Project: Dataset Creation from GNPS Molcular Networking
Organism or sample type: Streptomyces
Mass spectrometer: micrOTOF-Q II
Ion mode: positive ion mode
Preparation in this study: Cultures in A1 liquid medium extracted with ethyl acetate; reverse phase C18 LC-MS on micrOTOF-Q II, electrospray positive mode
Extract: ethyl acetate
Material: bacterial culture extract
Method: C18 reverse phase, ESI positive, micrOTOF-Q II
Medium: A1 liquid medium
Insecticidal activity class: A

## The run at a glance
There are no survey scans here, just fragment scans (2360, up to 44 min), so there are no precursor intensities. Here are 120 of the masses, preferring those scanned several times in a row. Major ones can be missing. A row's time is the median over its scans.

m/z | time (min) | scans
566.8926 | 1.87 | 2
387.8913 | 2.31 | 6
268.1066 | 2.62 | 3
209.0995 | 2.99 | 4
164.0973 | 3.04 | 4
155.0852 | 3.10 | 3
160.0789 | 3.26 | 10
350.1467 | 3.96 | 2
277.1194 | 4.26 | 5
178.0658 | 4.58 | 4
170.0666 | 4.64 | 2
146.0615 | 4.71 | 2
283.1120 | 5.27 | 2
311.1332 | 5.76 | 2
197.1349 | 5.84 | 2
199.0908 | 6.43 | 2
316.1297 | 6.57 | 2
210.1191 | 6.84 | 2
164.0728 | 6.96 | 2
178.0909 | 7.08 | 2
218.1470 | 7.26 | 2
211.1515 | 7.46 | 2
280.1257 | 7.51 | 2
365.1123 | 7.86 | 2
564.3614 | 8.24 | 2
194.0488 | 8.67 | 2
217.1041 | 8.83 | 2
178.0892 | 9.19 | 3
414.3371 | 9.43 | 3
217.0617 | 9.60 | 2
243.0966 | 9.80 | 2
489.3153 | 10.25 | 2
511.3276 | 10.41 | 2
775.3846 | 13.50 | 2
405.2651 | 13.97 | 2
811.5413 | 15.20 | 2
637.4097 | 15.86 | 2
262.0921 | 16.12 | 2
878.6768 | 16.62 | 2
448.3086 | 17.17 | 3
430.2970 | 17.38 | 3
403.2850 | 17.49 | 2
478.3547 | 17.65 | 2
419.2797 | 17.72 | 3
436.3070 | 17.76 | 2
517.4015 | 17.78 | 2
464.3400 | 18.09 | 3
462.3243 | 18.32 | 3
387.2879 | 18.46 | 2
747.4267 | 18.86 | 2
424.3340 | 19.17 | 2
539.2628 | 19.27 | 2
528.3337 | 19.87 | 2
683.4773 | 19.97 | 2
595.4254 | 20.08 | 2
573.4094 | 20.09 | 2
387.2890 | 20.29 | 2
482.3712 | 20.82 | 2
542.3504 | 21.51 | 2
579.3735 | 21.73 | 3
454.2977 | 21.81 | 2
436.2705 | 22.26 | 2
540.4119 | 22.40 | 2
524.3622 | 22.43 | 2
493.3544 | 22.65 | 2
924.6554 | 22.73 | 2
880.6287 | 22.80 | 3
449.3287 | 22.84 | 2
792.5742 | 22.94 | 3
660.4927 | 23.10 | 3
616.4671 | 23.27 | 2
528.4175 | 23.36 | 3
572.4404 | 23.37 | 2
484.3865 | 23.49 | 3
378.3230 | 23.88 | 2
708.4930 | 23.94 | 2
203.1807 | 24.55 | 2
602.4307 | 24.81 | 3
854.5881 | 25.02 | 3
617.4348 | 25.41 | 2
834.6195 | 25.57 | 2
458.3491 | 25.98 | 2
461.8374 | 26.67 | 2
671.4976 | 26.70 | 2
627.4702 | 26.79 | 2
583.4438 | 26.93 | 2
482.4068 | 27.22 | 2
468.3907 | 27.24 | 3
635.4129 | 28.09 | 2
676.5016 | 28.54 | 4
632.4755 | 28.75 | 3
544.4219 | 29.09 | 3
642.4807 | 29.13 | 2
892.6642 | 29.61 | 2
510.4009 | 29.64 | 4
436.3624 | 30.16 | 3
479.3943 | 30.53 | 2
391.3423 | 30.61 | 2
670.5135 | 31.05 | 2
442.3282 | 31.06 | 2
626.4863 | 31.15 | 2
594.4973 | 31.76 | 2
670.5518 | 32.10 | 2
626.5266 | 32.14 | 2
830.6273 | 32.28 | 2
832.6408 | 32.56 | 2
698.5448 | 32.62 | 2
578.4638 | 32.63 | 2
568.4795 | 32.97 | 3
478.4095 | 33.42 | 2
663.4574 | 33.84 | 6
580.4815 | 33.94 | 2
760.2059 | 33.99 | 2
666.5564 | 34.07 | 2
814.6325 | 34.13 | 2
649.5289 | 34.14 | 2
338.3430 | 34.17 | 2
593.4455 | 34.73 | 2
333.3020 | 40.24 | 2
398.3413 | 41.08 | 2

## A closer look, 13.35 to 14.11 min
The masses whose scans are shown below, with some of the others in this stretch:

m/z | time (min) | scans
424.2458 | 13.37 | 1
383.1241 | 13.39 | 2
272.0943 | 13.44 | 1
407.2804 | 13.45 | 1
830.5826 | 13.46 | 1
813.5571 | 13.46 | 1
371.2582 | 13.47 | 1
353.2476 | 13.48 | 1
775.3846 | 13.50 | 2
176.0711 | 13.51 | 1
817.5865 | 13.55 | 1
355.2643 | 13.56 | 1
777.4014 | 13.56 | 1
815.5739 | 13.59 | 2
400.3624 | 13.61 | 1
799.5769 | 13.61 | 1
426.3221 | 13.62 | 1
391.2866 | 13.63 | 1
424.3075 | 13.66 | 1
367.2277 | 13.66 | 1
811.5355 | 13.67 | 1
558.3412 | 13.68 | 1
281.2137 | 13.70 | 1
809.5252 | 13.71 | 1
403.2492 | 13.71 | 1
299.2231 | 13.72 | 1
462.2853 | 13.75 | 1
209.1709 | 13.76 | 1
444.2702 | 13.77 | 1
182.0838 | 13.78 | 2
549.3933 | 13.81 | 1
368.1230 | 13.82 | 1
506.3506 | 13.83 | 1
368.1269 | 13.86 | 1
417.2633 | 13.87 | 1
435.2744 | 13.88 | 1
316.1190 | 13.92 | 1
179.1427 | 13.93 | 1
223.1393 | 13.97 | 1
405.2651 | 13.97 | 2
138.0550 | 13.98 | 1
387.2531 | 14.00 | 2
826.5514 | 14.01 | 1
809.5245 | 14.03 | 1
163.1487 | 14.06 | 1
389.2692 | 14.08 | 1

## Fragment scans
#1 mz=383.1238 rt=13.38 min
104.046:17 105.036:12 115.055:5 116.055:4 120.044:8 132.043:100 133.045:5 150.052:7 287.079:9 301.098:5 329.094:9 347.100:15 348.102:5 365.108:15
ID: Neutral losses: H2O to 365.108, 2 H2O to 347.100.

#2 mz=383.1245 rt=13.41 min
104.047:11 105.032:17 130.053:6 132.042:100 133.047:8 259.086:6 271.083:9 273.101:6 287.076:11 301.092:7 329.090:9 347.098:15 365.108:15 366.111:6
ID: Neutral losses: H2O to 365.108, 2 H2O to 347.098. Candidate ion formulas, none certain: C20H19N2O6+, score 0.22.

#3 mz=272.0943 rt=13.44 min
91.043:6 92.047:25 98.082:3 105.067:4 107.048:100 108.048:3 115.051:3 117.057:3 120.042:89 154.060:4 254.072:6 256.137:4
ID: Ion formula probably C15H14NO4+. Estimated probability 0.59.
Assigned peaks:
  107.048 = C7H7O+

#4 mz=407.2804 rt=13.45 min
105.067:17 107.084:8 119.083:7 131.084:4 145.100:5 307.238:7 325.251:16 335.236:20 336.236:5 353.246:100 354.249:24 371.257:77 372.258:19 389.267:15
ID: Ion formula C24H39O5+; adduct and structure open. Estimated probability 1.00. Likely class: Steroids and steroid derivatives.
Assigned peaks:
  107.084 = C8H11+
  131.084 = C10H11+
  145.100 = C11H13+
  307.238 = C23H31+
  325.251 = C23H33O+
  335.236 = C24H31O+
  353.246 = C24H33O2+ (loss of 3 H2O)
  371.257 = C24H35O3+ (loss of 2 H2O)
  389.267 = C24H37O4+ (loss of H2O)

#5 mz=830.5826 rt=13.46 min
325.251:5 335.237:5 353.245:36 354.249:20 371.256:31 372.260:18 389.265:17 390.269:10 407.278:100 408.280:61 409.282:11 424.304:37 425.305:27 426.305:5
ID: Tentatively 3-alpha-7-beta-12-keto, CC(CCC(=O)O)C1CCC2C3C(O)CC4CC(O)CCC4(C)C3CC(=O)C12C (C24H38O5, [2M+NH4]+). Estimated probability 0.59. Likely class: Steroids and steroid derivatives. Another ion of the same compound would help confirm this.
Assigned peaks:
  325.251 = C23H33O+
  335.237 = C24H31O+
  353.245 = C24H33O2+
  354.249 = C16H36NO7+
  371.256 = C24H35O3+
  389.265 = C24H37O4+
  407.278 = C24H39O5+
  424.304 = C24H42NO5+
  426.305 = C20H44NO8+

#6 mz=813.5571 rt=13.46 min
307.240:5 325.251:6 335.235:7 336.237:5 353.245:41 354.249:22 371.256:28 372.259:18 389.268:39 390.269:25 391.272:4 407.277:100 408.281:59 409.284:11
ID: Comes out with scan 5, and the two masses fit one molecule, C24H38O5, as [2M+NH4]+ there and [2M+H]+ here. So this ion is probably C48H77O10+.
Assigned peaks:
  307.240 = C23H31+
  325.251 = C23H33O+
  335.235 = C24H31O+
  353.245 = C24H33O2+
  371.256 = C24H35O3+
  389.268 = C24H37O4+
  407.277 = C24H39O5+

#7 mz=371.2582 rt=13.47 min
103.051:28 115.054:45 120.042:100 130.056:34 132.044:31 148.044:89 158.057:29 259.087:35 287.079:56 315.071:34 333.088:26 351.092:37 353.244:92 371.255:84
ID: Elutes with scan 5, and together they fit one molecule, C24H38O5, as [2M+NH4]+ there and [M+H-2H2O]+ here. So this ion is probably C24H35O3+.

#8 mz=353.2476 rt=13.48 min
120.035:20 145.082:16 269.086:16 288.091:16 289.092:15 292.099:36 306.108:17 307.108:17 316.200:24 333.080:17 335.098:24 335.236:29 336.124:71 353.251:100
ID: Neutral losses: H2O to 335.236.

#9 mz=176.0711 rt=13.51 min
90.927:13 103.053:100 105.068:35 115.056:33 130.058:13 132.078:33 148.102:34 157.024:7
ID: Ion formula probably C10H10NO2+. Estimated probability 0.83.
Assigned peaks:
  103.053 = C8H7+ (loss of C2H3NO2)
  105.068 = C8H9+ (loss of C2HNO2)

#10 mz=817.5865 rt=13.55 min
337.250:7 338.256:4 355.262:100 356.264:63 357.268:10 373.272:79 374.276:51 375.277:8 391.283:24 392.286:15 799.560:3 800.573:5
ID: Ion formula C48H81O10+; adduct and structure open. Estimated probability 1.00. Likely class: Steroids and steroid derivatives.
Assigned peaks:
  337.250 = C24H33O+
  355.262 = C24H35O2+
  373.272 = C24H37O3+
  391.283 = C24H39O4+

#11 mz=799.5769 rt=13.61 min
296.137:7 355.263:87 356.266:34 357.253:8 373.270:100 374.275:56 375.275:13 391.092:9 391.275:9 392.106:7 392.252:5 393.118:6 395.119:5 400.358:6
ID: Ion formula probably C48H79O9+. Another ion of the same compound would help confirm this. Estimated probability 0.88.
Assigned peaks:
  355.263 = C24H35O2+
  357.253 = C27H33+
  373.270 = C24H37O3+
  393.118 = C19H21O9+

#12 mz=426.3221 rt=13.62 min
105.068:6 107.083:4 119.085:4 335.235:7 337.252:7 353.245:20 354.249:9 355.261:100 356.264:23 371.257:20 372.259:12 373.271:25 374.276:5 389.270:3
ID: [M+NH4]+ of C24H40O5; a weak lead is cholic acid, CC(CCC(=O)O)C1CCC2C3C(O)CC4CC(O)CCC4(C)C3CC(O)C12C or something close to it. Estimated probability 0.59.
Candidates for C24H40O5 [M+NH4]+, with the chance of each:
  cholic acid, CC(CCC(=O)O)C1CCC2C3C(O)CC4CC(O)CCC4(C)C3CC(O)C12C (0.21)
  1,3,12-Trihydroxycholan-24-oic acid, CC(CCC(=O)O)C1CCC2C3CCC4CC(O)CC(O)C4(C)C3CC(O)C12C (0.08)
  avicholic acid, CC(CCC(=O)O)C1C(O)CC2C3C(O)CC4CC(O)CCC4(C)C3CCC21C (0.05)
  CC(CCC(=O)O)C1CC(O)C2C3CCC4CC(O)CCC4(C)C3C(O)CC12C (0.05)
  3a,7a,14a-(OH)3-5b-cholanic acid, CC(CCC(=O)O)C1CCC2(O)C3C(O)CC4CC(O)CCC4(C)C3CCC12C (0.04)
  something else (0.57)
Assigned peaks:
  105.068 = C8H9+
  119.085 = C9H11+
  337.252 = C24H33O+
  355.261 = C24H35O2+
  373.271 = C24H37O3+ (loss of 2 H2O + NH3)

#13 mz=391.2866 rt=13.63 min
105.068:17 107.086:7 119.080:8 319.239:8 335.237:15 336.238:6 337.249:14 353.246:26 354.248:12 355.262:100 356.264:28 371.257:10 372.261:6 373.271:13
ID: Comes out with scan 12, and the two masses fit one molecule, C24H40O5, as [M+NH4]+ there and [M+H-H2O]+ here. Likely cholic acid, CC(CCC(=O)O)C1CCC2C3C(O)CC4CC(O)CCC4(C)C3CC(O)C12C or a close isomer (C24H40O5, [M+H-H2O]+). Estimated probability 0.73. Likely class: Steroids and steroid derivatives.
Assigned peaks:
  105.068 = C8H9+
  107.086 = C8H11+
  319.239 = C24H31+
  337.249 = C24H33O+ (loss of 3 H2O)
  355.262 = C24H35O2+ (loss of 2 H2O)
  373.271 = C24H37O3+ (loss of H2O)

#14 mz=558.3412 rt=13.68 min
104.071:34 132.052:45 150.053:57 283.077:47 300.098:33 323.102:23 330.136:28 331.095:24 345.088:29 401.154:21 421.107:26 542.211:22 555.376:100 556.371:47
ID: Fragments with one fitting formula: 104.071 C4H10NO2+.

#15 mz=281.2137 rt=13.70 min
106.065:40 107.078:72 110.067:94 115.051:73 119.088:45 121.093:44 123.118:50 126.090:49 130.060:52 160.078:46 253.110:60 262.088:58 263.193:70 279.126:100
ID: Fragments with one fitting formula: 123.118 C9H15+.

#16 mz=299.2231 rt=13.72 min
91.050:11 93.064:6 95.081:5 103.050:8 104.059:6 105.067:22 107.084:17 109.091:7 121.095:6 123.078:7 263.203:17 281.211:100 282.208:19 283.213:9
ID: Neutral losses: H2O to 281.211. Candidate ion formulas, none certain: C17H31O4+, score 0.85. Top candidate: [M+H]+ of C17H30O4. Under C17H31O4+: fragment formulas: 281.211 C17H29O3+, 107.084 C8H11+.

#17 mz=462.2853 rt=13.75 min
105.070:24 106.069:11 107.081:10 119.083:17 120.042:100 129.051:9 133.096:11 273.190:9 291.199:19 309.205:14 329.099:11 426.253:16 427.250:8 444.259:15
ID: Fragments with one fitting formula: 105.070 C8H9+.

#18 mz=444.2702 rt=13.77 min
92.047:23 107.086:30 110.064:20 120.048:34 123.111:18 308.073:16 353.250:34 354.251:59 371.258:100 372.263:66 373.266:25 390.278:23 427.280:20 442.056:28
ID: Fragments with one fitting formula: 107.086 C8H11+.

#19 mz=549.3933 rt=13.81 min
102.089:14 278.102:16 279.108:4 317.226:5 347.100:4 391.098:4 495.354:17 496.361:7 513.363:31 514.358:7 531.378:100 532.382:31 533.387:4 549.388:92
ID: Ion formula probably C31H53N2O6+. Estimated probability 0.68. Likely class: Steroids and steroid derivatives.
Assigned peaks:
  278.102 = C14H16NO5+
  495.354 = C31H47N2O3+ (loss of 3 H2O)
  496.361 = C28H50NO6+ (loss of C3H3N)
  513.363 = C31H49N2O4+ (loss of 2 H2O)
  531.378 = C31H51N2O5+ (loss of H2O)
  549.388 = precursor

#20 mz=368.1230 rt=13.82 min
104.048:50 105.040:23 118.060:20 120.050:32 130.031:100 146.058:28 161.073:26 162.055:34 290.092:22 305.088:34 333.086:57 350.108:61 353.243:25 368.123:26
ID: Neutral losses: H2O to 350.108.

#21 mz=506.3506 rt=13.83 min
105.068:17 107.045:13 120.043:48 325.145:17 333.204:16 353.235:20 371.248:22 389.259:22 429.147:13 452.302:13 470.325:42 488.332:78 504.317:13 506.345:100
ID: Neutral losses: H2O to 488.332, 2 H2O to 470.325.

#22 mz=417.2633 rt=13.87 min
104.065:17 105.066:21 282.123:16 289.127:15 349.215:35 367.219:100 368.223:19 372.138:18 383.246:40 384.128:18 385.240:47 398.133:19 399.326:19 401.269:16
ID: Ion formula probably C23H38NaO5+. Much of the strong signal is not assigned to this ion.

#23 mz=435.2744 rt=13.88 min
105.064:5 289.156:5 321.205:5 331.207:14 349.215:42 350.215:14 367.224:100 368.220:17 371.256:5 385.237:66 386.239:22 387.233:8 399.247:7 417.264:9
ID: Ion formula probably C25H39O6+. Estimated probability 0.57.
Assigned peaks:
  321.205 = C19H29O4+
  349.215 = C24H29O2+
  367.224 = C24H31O3+
  371.256 = C24H35O3+ (loss of CH2O2 + H2O)
  385.237 = C24H33O4+
  399.247 = C25H35O4+ (loss of 2 H2O)
  417.264 = C25H37O5+ (loss of H2O)

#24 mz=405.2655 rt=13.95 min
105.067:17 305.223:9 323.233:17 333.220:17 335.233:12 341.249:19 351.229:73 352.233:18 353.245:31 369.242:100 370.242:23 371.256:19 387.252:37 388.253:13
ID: Ion formula C24H37O5+; adduct and structure open. Estimated probability 1.00. Likely class: Steroids and steroid derivatives.
Assigned peaks:
  305.223 = C23H29+
  323.233 = C23H31O+
  333.220 = C24H29O+
  341.249 = C23H33O2+ (loss of CH2O2 + H2O)
  351.229 = C24H31O2+ (loss of 3 H2O)
  369.242 = C24H33O3+ (loss of 2 H2O)
  387.252 = C24H35O4+ (loss of H2O)

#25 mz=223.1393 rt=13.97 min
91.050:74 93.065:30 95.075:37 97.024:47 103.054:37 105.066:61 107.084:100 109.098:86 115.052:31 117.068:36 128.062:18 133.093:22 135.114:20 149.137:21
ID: Neutral losses: C2H2O3 to 149.137.

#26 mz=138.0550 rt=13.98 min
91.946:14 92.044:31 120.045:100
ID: Ion formula C7H8NO2+; adduct and structure open. Estimated probability 0.92.
Assigned peaks:
  120.045 = C7H6NO+ (loss of H2O)

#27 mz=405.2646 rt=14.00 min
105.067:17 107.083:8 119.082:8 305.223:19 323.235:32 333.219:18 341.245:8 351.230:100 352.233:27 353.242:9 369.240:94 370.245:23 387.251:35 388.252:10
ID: C24H36O5, seen as [M+H]+. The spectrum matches 3a-7,12-diketo-cholanic-acid, CC(CCC(=O)O)C1CCC2C3C(=O)CC4CC(O)CCC4(C)C3CC(=O)C12C (MSI level 2). Could also be CC(CCC(=O)O)C1CCC2C3C(=O)C(=O)C4CC(O)CCC4(C)C3CCC12C. Class: Lipids and lipid-like molecules / Steroids and steroid derivatives.
Assigned peaks:
  305.223 = C23H29+
  323.235 = C23H31O+
  333.219 = C24H29O+
  341.245 = C23H33O2+ (loss of CH2O2 + H2O)
  351.230 = C24H31O2+ (loss of 3 H2O)
  369.240 = C24H33O3+ (loss of 2 H2O)
  387.251 = C24H35O4+ (loss of H2O)

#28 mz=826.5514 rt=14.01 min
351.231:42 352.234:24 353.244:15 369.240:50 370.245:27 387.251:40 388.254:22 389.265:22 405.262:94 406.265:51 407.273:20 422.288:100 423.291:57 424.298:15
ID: Comes out with scan 27, and the two masses fit one molecule, C24H36O5, as [M+H]+ there and [2M+NH4]+ here. [2M+NH4]+ of C24H36O5; a weak lead is 3a-7,12-diketo-cholanic-acid, CC(CCC(=O)O)C1CCC2C3C(=O)CC4CC(O)CCC4(C)C3CC(=O)C12C or something close to it. Estimated probability 0.64. Likely class: Steroids and steroid derivatives. Another ion of the same compound would help confirm this.
Assigned peaks:
  351.231 = C24H31O2+
  352.234 = C16H34NO7+
  353.244 = C24H33O2+
  369.240 = C24H33O3+
  370.245 = C16H36NO8+
  387.251 = C24H35O4+
  389.265 = C24H37O4+
  405.262 = C24H37O5+
  422.288 = C24H40NO5+
  424.298 = C31H38N+

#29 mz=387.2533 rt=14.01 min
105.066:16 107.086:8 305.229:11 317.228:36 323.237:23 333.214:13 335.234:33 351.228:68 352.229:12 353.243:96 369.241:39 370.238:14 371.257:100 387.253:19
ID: Ion C24H35O4+, likely [M+H]+ of C24H34O4; structure open.

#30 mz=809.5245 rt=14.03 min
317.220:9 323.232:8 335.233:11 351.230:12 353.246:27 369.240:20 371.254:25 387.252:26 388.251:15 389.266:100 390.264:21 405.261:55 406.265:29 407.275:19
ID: Elutes with scan 27, and the two masses fit one molecule, C24H36O5, as [M+H]+ there and [2M+H]+ here. The ion is then C48H73O10+.
Assigned peaks:
  323.232 = C23H31O+
  335.233 = C24H31O+
  351.230 = C24H31O2+
  353.246 = C24H33O2+
  369.240 = C24H33O3+
  371.254 = C24H35O3+
  387.252 = C24H35O4+
  389.266 = C24H37O4+
  405.261 = C24H37O5+

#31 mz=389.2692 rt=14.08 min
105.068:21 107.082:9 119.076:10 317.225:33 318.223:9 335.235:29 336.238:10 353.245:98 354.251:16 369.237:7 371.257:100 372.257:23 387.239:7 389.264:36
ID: Ion formula C24H37O4+; adduct and structure open. Estimated probability 1.00. Likely class: Steroids and steroid derivatives.
Assigned peaks:
  105.068 = C8H9+
  317.225 = C24H29+
  335.235 = C24H31O+ (loss of 3 H2O)
  353.245 = C24H33O2+ (loss of 2 H2O)
  371.257 = C24H35O3+ (loss of H2O)
  389.264 = precursor

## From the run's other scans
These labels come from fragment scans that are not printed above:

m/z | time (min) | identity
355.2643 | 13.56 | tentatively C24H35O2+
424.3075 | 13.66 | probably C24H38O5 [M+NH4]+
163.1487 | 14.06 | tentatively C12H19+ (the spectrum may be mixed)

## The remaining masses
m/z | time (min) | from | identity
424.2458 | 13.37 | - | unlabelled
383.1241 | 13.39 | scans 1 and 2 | unlabelled
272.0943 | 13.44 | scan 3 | tentatively C15H14NO4+
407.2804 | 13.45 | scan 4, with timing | probably [M+H]+ of the molecule that gives 830.5826 (tentatively 3-alpha-7-beta-12-keto)
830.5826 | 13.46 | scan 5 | tentatively 3-alpha-7-beta-12-keto, C24H38O5 [2M+NH4]+
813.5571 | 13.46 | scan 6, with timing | probably [2M+H]+ of the molecule that gives 830.5826 (tentatively 3-alpha-7-beta-12-keto)
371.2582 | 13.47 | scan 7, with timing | probably [M+H-2H2O]+ of the molecule that gives 830.5826 (tentatively 3-alpha-7-beta-12-keto)
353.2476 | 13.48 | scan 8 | unlabelled
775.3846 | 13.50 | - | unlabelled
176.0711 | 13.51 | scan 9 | tentatively C10H10NO2+
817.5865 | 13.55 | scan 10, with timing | probably [2M+H]+ of the molecule that gives 391.2866 (likely cholic acid or an isomer)
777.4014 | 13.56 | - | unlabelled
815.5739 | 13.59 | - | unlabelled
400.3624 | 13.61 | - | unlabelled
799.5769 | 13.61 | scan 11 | tentatively C48H79O9+
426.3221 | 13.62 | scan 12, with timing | probably [M+NH4]+ of the molecule that gives 391.2866 (likely cholic acid or an isomer)
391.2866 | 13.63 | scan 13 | likely cholic acid or an isomer, C24H40O5 [M+H-H2O]+
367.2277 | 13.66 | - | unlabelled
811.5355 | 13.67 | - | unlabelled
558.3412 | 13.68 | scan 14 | unlabelled
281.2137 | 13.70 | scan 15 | unlabelled
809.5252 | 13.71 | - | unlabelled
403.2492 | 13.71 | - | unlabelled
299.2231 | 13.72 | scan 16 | unlabelled
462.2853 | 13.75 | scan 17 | unlabelled
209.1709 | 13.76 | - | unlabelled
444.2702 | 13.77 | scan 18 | unlabelled
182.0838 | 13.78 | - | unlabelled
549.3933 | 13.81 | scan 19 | tentatively C31H53N2O6+
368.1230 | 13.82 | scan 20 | unlabelled
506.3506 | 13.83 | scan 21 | unlabelled
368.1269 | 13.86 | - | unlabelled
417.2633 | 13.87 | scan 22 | tentatively C23H38NaO5+ (the spectrum may be mixed)
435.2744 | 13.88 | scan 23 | tentatively C25H39O6+
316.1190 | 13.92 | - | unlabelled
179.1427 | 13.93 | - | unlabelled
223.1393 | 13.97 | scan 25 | unlabelled
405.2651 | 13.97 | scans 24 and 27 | putatively 3a-7,12-diketo-cholanic-acid or an isomer, C24H36O5 [M+H]+
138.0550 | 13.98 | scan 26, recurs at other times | C7H8NO2+ (perhaps background, or a peak's tail)
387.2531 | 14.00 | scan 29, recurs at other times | probably C24H34O4 [M+H]+ (perhaps background, or a peak's tail)
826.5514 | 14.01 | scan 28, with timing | probably [2M+NH4]+ of the molecule that gives 405.2651 (putatively 3a-7,12-diketo-cholanic-acid or an isomer)
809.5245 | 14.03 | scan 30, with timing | probably [2M+H]+ of the molecule that gives 405.2651 (putatively 3a-7,12-diketo-cholanic-acid or an isomer)
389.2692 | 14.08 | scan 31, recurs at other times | C24H37O4+ (perhaps background, or a peak's tail)

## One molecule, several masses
- At 13.46 min, 4 masses probably come from one molecule, tentatively 3-alpha-7-beta-12-keto (C24H38O5): 830.5826 [2M+NH4]+, 407.2804 [M+H]+, 371.2582 [M+H-2H2O]+ and 813.5571 [2M+H]+.
- At 13.63 min, 3 masses probably come from one molecule, likely cholic acid or an isomer (C24H40O5): 391.2866 [M+H-H2O]+, 426.3221 [M+NH4]+ and 817.5865 [2M+H]+.
- At 13.97 min, 3 masses probably come from one molecule, putatively 3a-7,12-diketo-cholanic-acid or an isomer (C24H36O5): 405.2651 [M+H]+, 809.5245 [2M+H]+ and 826.5514 [2M+NH4]+.